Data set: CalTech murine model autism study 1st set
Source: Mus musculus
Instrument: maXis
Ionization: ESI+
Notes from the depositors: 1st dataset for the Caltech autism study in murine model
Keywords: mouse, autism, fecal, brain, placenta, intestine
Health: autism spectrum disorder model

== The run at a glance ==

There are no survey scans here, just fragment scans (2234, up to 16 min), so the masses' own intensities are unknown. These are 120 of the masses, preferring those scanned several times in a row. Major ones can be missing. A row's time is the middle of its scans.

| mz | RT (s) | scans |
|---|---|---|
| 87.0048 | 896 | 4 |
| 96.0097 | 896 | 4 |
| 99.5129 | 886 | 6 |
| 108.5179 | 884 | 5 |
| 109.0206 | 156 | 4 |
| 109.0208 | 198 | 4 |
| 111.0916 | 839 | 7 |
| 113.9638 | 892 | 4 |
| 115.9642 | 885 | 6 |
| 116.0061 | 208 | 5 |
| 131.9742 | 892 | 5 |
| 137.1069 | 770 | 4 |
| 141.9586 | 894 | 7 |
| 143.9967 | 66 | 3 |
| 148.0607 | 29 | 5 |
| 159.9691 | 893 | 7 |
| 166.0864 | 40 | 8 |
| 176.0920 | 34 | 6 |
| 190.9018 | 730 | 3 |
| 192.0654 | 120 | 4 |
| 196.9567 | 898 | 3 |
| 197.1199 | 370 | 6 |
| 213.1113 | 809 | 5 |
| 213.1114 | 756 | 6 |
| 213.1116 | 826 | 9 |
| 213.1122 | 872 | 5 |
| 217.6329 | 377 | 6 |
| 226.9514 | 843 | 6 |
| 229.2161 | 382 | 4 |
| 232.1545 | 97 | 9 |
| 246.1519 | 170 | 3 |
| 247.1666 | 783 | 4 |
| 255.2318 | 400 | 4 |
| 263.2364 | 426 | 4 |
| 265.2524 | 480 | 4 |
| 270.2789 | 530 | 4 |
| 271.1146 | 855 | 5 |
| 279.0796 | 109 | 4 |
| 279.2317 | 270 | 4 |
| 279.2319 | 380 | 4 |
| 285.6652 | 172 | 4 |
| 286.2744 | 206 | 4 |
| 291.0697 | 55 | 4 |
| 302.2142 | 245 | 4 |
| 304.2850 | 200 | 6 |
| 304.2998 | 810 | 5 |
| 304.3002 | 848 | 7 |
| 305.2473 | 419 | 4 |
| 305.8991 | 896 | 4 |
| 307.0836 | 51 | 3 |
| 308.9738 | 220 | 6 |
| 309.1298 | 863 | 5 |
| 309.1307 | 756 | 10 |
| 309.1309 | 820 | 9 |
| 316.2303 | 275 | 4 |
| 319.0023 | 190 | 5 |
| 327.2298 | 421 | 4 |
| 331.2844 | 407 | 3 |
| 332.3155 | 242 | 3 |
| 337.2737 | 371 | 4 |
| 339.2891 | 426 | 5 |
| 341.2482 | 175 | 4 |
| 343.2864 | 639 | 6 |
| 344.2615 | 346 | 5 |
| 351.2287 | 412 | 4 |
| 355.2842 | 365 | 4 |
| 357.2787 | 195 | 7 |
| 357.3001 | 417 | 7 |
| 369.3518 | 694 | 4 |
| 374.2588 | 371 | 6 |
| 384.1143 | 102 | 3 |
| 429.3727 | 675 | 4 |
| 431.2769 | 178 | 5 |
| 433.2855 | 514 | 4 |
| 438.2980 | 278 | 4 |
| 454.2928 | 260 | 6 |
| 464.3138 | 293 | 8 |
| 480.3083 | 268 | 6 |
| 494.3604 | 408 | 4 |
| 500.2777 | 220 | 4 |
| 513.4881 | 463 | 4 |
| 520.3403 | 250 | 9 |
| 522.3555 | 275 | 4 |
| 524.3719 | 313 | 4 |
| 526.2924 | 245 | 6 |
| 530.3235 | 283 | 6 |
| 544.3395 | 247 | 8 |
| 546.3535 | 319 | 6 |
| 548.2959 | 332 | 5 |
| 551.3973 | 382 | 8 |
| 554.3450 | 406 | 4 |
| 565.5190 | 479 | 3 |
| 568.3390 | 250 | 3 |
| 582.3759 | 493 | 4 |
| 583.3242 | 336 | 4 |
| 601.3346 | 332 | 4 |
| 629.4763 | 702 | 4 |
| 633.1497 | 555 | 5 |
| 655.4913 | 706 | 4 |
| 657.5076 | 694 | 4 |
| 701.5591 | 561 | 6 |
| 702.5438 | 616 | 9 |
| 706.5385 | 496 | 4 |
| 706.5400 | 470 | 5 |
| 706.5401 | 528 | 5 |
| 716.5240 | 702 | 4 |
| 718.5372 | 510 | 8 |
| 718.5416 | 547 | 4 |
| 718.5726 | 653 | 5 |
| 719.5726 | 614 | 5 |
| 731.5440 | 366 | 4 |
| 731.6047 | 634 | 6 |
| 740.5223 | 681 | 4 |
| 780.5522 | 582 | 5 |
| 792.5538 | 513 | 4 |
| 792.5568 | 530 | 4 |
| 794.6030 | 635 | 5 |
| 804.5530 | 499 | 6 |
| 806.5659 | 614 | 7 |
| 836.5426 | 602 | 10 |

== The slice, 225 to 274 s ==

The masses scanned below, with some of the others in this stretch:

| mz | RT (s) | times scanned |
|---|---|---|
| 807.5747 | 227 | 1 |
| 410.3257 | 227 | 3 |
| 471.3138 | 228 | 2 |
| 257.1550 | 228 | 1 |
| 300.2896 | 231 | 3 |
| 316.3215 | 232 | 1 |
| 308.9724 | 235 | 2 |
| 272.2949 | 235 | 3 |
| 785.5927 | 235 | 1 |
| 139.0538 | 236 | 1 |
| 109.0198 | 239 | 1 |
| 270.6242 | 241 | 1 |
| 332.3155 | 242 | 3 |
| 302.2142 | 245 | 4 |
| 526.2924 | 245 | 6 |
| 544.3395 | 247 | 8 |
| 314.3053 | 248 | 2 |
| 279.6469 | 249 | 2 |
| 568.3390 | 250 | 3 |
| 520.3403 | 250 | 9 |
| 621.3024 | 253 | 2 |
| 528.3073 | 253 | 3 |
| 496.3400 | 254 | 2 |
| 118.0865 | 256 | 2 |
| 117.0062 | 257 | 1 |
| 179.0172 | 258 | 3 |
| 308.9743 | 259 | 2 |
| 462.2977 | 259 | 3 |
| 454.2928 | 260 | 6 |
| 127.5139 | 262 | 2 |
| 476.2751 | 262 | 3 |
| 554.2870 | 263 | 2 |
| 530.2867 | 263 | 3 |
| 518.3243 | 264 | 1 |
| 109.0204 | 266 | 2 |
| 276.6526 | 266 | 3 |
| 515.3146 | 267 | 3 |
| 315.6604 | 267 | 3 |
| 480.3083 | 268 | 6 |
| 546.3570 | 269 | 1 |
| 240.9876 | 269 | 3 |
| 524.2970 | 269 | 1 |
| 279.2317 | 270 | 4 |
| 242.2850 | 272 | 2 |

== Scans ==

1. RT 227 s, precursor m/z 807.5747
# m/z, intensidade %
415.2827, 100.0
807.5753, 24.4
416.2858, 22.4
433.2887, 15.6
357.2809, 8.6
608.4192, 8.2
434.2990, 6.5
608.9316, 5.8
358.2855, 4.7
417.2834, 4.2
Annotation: Ion formula C48H80NaO8+; adduct and structure open.
Fragment ions:
- 807.5753 = precursor
- 357.2809 = C24H37O2+

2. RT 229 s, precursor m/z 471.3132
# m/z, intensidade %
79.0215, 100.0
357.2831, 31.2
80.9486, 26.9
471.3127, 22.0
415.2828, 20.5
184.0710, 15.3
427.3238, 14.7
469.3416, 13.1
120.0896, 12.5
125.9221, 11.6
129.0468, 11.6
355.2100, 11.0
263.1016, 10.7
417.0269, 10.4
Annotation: Mass differences fit CO2 to 427.3238. Ranked ion formulas (unconfirmed): C26H47O5S+ 0.19.

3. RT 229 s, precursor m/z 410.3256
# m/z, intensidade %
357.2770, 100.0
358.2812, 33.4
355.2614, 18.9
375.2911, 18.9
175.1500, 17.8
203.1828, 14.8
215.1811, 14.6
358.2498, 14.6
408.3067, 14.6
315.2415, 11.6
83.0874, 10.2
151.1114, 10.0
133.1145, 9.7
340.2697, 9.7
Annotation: Ion formula C24H44NO4+; adduct and structure open.

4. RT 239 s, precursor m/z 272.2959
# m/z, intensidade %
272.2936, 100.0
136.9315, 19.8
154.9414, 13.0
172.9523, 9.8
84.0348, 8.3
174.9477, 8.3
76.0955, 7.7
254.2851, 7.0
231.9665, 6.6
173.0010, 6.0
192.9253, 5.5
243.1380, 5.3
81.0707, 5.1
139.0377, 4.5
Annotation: Mass differences fit H2O to 254.2851.

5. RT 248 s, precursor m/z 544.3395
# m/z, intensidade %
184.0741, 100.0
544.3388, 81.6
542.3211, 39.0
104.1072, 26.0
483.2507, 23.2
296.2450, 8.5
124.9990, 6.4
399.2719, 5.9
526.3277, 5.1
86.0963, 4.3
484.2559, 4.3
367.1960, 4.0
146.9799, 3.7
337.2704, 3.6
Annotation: Likely the lipid LPC 20:4 (C28H50NO7P, [M+H]+).
Fragment ions:
- 544.3388 = precursor
- 526.3277 = C28H49NO6P+ (loss of H2O)
- 184.0741 = C5H15NO4P+
- 124.9990 = C2H6O4P+
- 104.1072 = C5H14NO+
- 86.0963 = C5H12N+

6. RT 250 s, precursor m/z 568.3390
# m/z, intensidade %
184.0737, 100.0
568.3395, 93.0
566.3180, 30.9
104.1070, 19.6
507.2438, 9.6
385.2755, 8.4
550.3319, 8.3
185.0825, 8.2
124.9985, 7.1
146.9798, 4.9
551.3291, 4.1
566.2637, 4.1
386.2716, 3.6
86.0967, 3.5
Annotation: Likely the lipid LPC 22:6 (C30H50NO7P, [M+H]+).
Fragment ions:
- 568.3395 = precursor
- 550.3319 = C30H49NO6P+ (loss of H2O)
- 385.2755 = C25H37O3+ (loss of C5H14NO4P)
- 184.0737 = C5H15NO4P+
- 104.1070 = C5H14NO+

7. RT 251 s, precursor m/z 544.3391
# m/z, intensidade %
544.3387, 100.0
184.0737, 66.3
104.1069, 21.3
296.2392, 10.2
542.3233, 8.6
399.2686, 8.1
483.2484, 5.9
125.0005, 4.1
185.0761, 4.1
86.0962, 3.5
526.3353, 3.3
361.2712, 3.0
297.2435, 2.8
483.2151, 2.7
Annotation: A weak lead: LPC 20:4, C28H50NO7P, [M+H]+.
Fragment ions:
- 544.3387 = precursor
- 296.2392 = C21H30N+
- 184.0737 = C5H15NO4P+
- 125.0005 = C2H6O4P+
- 104.1069 = C5H14NO+
- 86.0962 = C5H12N+

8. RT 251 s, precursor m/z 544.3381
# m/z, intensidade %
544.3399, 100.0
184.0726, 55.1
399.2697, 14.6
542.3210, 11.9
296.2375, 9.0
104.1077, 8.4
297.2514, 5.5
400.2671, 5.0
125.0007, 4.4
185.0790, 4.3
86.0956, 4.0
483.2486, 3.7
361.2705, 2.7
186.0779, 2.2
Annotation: [M+H]+ of LPC 20:4, C28H50NO7P (rule-based lipid annotation).
Fragment ions:
- 544.3399 = precursor
- 296.2375 = C21H30N+
- 184.0726 = C5H15NO4P+
- 125.0007 = C2H6O4P+
- 104.1077 = C5H14NO+
- 86.0956 = C5H12N+

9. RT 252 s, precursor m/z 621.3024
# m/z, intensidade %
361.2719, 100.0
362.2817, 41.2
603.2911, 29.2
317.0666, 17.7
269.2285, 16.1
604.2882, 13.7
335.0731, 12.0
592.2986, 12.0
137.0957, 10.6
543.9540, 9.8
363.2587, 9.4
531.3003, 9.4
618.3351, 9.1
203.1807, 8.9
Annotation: Best ion formula, uncertain: C29H50O12P+.

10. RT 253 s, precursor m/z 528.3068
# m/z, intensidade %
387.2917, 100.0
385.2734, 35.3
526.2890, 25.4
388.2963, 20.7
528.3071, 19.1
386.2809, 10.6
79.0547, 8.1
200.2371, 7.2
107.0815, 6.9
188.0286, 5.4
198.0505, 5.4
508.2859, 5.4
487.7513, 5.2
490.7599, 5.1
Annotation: Lipid: LPE 22:5 (C27H46NO7P, [M+H]+). Double-bond position and branching are not determined.
Fragment ions:
- 528.3071 = precursor
- 387.2917 = C25H39O3+ (loss of C2H8NO4P)
- 386.2809 = C21H41NO3P+ (loss of C6H6O4)
- 200.2371 = C13H30N+
- 79.0547 = C6H7+

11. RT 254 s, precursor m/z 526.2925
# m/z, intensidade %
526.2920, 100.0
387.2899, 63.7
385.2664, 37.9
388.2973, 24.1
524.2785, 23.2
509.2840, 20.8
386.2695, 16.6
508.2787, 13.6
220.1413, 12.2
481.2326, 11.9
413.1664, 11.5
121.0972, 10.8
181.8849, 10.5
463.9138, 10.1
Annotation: Best ion formula, uncertain: C27H45NO7P+.

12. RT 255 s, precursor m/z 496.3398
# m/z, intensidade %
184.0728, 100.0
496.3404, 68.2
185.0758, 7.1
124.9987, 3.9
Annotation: Ion formula C24H51NO7P+; adduct and structure open.
Fragment ions:
- 496.3404 = precursor
- 184.0728 = C5H15NO4P+

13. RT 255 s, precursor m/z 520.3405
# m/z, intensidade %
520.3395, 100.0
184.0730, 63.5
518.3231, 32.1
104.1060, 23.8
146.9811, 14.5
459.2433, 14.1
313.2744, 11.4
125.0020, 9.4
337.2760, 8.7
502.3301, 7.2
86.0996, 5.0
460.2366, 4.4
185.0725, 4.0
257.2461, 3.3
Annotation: C26H51NO7P+; most likely C26H50NO7P as [M+H]+. No structure assigned.
Fragment ions:
- 520.3395 = precursor
- 502.3301 = C26H49NO6P+ (loss of H2O)
- 337.2760 = C21H37O3+ (loss of C5H14NO4P)
- 313.2744 = C19H37O3+
- 184.0730 = C5H15NO4P+

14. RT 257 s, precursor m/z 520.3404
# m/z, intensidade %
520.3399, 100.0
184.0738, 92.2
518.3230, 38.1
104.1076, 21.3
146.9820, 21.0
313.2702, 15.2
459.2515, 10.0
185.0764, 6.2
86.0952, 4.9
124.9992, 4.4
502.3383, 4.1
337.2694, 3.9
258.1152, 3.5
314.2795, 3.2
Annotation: A weak lead: LPC 18:2, C26H50NO7P, [M+H]+. A better scan would help confirm this.
Fragment ions:
- 520.3399 = precursor
- 184.0738 = C5H15NO4P+
- 124.9992 = C2H6O4P+
- 104.1076 = C5H14NO+

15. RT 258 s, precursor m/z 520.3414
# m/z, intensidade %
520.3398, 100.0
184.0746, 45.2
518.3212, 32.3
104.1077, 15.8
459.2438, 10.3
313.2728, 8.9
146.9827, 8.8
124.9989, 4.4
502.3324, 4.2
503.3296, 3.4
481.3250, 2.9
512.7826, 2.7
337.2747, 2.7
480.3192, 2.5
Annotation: C26H51NO7P+; most likely C26H50NO7P as [M+H]+. No structure assigned. Class: Glycerophospholipids.
Fragment ions:
- 520.3398 = precursor
- 502.3324 = C26H49NO6P+ (loss of H2O)
- 337.2747 = C21H37O3+ (loss of C5H14NO4P)
- 313.2728 = C19H37O3+
- 184.0746 = C5H15NO4P+
- 104.1077 = C5H14NO+

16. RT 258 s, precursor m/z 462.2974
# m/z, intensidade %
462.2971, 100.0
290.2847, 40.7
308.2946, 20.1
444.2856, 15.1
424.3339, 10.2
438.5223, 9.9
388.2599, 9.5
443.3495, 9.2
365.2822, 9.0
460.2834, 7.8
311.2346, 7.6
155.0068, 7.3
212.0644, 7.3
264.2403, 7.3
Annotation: Best ion formula, uncertain: C23H45NO6P+. This spectrum alone may not be enough to confirm it.

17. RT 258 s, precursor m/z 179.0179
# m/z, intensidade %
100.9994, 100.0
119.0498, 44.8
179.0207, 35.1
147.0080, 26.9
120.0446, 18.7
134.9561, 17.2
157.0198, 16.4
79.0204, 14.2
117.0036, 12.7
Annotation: Best ion formula, uncertain: C4H12NaO2S2+. Another ion of the same compound would help confirm this.

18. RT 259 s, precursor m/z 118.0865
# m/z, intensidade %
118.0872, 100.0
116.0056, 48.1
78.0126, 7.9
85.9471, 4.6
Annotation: Best ion formula, uncertain: C5H12NO2+. A better scan would help confirm this.

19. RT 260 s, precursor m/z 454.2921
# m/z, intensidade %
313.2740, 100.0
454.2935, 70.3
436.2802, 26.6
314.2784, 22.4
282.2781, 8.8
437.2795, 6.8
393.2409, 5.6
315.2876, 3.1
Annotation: Level 3: LPE 16:0 | C21H44NO7P | [M+H]+.
Fragment ions:
- 454.2935 = precursor
- 393.2409 = C19H38O6P+ (loss of C2H7NO)
- 313.2740 = C19H37O3+ (loss of C2H8NO4P)
- 282.2781 = C18H36NO+ (loss of C3H9O6P)

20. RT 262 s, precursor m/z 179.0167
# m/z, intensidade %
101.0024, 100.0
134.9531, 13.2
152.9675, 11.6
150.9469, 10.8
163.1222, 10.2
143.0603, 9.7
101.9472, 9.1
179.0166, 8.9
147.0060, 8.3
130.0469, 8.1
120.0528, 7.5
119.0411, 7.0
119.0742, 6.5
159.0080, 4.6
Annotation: Best ion formula, uncertain: C4H12NaO2S2+. A better scan would help confirm this.
Fragment ions:
- 179.0166 = precursor
- 101.0024 = C2H6NaOS+ (loss of C2H6OS)

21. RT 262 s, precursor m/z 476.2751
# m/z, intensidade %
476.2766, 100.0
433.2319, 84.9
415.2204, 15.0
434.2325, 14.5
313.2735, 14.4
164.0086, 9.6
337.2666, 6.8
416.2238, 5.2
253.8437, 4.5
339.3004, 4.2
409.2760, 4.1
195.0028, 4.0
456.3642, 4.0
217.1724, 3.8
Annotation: Comes out with scan 19, and the two masses fit one molecule, C21H44NO7P, as [M+H]+ there and [M+Na]+ here. A weak lead: LPE 16:0, C21H44NO7P, [M+Na]+.
Fragment ions:
- 476.2766 = precursor
- 433.2319 = C19H39NaO7P+ (loss of C2H5N)
- 415.2204 = C19H37NaO6P+ (loss of C2H7NO)
- 313.2735 = C19H37O3+ (loss of C2H7NNaO4P)
- 195.0028 = C3H9NaO6P+
- 164.0086 = C2H8NNaO4P+

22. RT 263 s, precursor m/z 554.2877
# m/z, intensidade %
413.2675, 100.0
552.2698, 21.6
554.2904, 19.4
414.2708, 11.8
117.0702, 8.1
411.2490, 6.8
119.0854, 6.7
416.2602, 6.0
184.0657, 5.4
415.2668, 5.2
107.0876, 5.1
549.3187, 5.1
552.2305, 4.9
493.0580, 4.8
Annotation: Mass differences fit C2H8NO4P to 413.2675. By mass alone: 119.0854 C9H11+, 117.0702 C9H9+.

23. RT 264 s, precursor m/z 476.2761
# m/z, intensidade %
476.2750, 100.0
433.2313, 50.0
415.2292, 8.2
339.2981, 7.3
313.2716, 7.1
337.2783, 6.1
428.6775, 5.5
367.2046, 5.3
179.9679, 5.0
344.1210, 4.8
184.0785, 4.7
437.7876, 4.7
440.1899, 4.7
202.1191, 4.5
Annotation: Elutes with scan 19, and together they fit one molecule, C21H44NO7P, as [M+H]+ there and [M+Na]+ here. Likely the lipid LPE 16:0 (C21H44NO7P, [M+Na]+).
Fragment ions:
- 476.2750 = precursor
- 433.2313 = C19H39NaO7P+ (loss of C2H5N)
- 367.2046 = C20H32O4P+
- 179.9679 = CH4NNaO6P+

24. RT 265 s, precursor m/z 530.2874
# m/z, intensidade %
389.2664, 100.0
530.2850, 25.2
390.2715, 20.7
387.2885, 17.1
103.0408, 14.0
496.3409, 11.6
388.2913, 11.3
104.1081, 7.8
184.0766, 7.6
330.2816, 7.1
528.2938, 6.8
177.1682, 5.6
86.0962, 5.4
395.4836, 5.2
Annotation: Ion formula C26H45NO8P+; adduct and structure open. A better scan would help confirm this.

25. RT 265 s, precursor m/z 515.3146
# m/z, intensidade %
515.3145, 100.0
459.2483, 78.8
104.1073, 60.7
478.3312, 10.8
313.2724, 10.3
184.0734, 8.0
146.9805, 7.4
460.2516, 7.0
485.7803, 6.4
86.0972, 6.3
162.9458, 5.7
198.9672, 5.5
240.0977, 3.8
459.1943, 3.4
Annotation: By mass alone: 104.1073 C5H14NO+, 86.0972 C5H12N+.

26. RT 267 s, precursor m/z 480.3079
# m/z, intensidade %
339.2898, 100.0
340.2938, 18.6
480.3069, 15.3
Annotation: Lipid: LPE 18:1 (C23H46NO7P, [M+H]+).
Fragment ions:
- 480.3069 = precursor
- 339.2898 = C21H39O3+ (loss of C2H8NO4P)

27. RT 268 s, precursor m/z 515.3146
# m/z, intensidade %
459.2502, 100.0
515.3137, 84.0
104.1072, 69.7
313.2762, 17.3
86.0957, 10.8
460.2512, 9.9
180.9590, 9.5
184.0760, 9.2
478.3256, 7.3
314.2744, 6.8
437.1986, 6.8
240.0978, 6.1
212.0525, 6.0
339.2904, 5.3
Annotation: By mass alone: 104.1072 C5H14NO+, 86.0957 C5H12N+.

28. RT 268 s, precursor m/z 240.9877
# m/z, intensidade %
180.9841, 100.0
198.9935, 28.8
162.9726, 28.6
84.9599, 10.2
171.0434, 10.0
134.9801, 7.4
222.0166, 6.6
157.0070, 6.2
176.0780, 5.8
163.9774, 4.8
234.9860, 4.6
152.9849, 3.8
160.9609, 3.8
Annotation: Reads as inorganic or metal-containing ion.

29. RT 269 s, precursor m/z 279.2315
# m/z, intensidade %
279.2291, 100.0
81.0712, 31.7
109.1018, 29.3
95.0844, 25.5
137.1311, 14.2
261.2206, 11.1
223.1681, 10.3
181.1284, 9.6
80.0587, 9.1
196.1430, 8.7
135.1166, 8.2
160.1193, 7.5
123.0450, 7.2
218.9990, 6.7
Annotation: Mass differences fit H2O to 261.2206. By mass alone: 135.1166 C10H15+, 123.0450 C7H7O2+, 109.1018 C8H13+.

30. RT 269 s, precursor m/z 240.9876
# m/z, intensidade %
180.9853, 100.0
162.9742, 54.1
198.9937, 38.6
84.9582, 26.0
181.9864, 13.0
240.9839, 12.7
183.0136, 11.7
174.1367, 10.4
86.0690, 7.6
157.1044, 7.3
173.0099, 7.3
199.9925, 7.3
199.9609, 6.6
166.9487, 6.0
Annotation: Reads as inorganic or metal-containing ion.

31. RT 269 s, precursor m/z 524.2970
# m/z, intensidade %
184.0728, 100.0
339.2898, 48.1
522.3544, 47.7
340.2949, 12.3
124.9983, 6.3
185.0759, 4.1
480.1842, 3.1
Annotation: C24H47NO9P+; most likely C24H46NO9P as [M+H]+. No structure assigned. Class: Glycerophospholipids.
Fragment ions:
- 339.2898 = C21H39O3+ (loss of C3H8NO6P)
- 184.0728 = C5H15NO4P+

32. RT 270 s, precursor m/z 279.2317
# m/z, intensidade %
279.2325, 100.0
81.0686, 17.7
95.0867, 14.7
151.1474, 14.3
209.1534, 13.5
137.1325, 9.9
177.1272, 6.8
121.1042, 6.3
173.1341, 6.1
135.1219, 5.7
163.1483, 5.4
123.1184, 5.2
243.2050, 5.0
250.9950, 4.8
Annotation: Ion formula C18H31O2+; adduct and structure open.

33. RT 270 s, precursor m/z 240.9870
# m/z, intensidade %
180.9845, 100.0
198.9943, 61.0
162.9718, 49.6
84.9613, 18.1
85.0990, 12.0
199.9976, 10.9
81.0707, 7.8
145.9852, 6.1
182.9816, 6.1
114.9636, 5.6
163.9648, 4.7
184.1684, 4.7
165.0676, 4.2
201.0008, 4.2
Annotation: Reads as inorganic or metal-containing ion.

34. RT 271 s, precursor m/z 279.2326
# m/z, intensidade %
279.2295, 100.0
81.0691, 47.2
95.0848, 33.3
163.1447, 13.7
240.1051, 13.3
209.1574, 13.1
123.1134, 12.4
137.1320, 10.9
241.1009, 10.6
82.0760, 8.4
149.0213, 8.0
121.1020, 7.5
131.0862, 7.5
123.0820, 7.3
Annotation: By mass alone: 137.1320 C10H17+, 121.1020 C9H13+, 95.0848 C7H11+, 81.0691 C6H9+. Ranked ion formulas (unconfirmed): C18H31O2+ 0.36.

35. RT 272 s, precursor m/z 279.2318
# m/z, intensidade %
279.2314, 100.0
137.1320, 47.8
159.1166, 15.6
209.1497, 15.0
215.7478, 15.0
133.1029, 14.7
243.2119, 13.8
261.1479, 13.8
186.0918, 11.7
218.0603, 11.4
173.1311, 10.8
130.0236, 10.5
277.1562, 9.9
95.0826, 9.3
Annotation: Ion formula C18H31O2+; adduct and structure open.

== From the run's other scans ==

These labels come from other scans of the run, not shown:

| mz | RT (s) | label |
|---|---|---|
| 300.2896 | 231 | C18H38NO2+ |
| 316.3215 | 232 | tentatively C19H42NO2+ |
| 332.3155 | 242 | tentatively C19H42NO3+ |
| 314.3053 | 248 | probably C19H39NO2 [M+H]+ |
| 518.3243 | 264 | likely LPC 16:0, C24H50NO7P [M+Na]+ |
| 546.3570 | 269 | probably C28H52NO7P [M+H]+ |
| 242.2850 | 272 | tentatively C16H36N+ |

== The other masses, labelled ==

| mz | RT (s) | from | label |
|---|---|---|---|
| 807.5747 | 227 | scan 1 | C48H80NaO8+ |
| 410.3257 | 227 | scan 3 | probably C24H44NO4+ |
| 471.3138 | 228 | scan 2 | unknown |
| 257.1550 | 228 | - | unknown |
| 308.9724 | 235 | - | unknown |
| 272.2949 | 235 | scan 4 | unknown |
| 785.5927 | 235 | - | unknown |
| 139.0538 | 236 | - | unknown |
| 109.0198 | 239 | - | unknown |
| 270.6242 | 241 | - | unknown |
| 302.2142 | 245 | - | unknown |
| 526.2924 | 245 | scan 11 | tentatively C27H45NO7P+ |
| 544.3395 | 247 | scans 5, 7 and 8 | likely LPC 20:4, C28H50NO7P [M+H]+ |
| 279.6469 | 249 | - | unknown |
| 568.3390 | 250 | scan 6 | likely LPC 22:6, C30H50NO7P [M+H]+ |
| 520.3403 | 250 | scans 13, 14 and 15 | tentatively LPC 18:2, C26H50NO7P [M+H]+ |
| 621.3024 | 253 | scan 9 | tentatively C29H50O12P+ |
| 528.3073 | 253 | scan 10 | LPE 22:5, C27H46NO7P [M+H]+ |
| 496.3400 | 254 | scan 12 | C24H51NO7P+ |
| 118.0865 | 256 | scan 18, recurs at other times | tentatively C5H12NO2+ (perhaps background, or a peak's tail) |
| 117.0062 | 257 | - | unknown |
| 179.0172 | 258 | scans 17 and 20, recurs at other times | tentatively C4H12NaO2S2+ (perhaps background, or a peak's tail) |
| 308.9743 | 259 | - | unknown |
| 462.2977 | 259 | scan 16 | tentatively C23H45NO6P+ |
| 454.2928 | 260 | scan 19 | LPE 16:0, C21H44NO7P [M+H]+ |
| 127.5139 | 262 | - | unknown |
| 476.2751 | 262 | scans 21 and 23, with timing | probably [M+Na]+ of the molecule that gives 454.2928 (LPE 16:0) |
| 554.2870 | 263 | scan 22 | unknown |
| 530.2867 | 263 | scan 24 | probably C26H45NO8P+ |
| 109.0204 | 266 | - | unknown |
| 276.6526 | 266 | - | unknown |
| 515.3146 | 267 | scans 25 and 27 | unknown |
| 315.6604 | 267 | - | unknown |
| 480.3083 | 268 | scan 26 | LPE 18:1, C23H46NO7P [M+H]+ |
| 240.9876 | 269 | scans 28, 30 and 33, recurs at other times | probably an inorganic or metal-containing ion (perhaps background, or a peak's tail) |
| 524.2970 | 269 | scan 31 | probably C24H46NO9P [M+H]+ |
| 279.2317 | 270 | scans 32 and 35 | probably C18H31O2+ |

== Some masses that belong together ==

- At 260 s, 2 masses probably come from one molecule, LPE 16:0 (C21H44NO7P): 454.2928 [M+H]+ and 476.2751 [M+Na]+.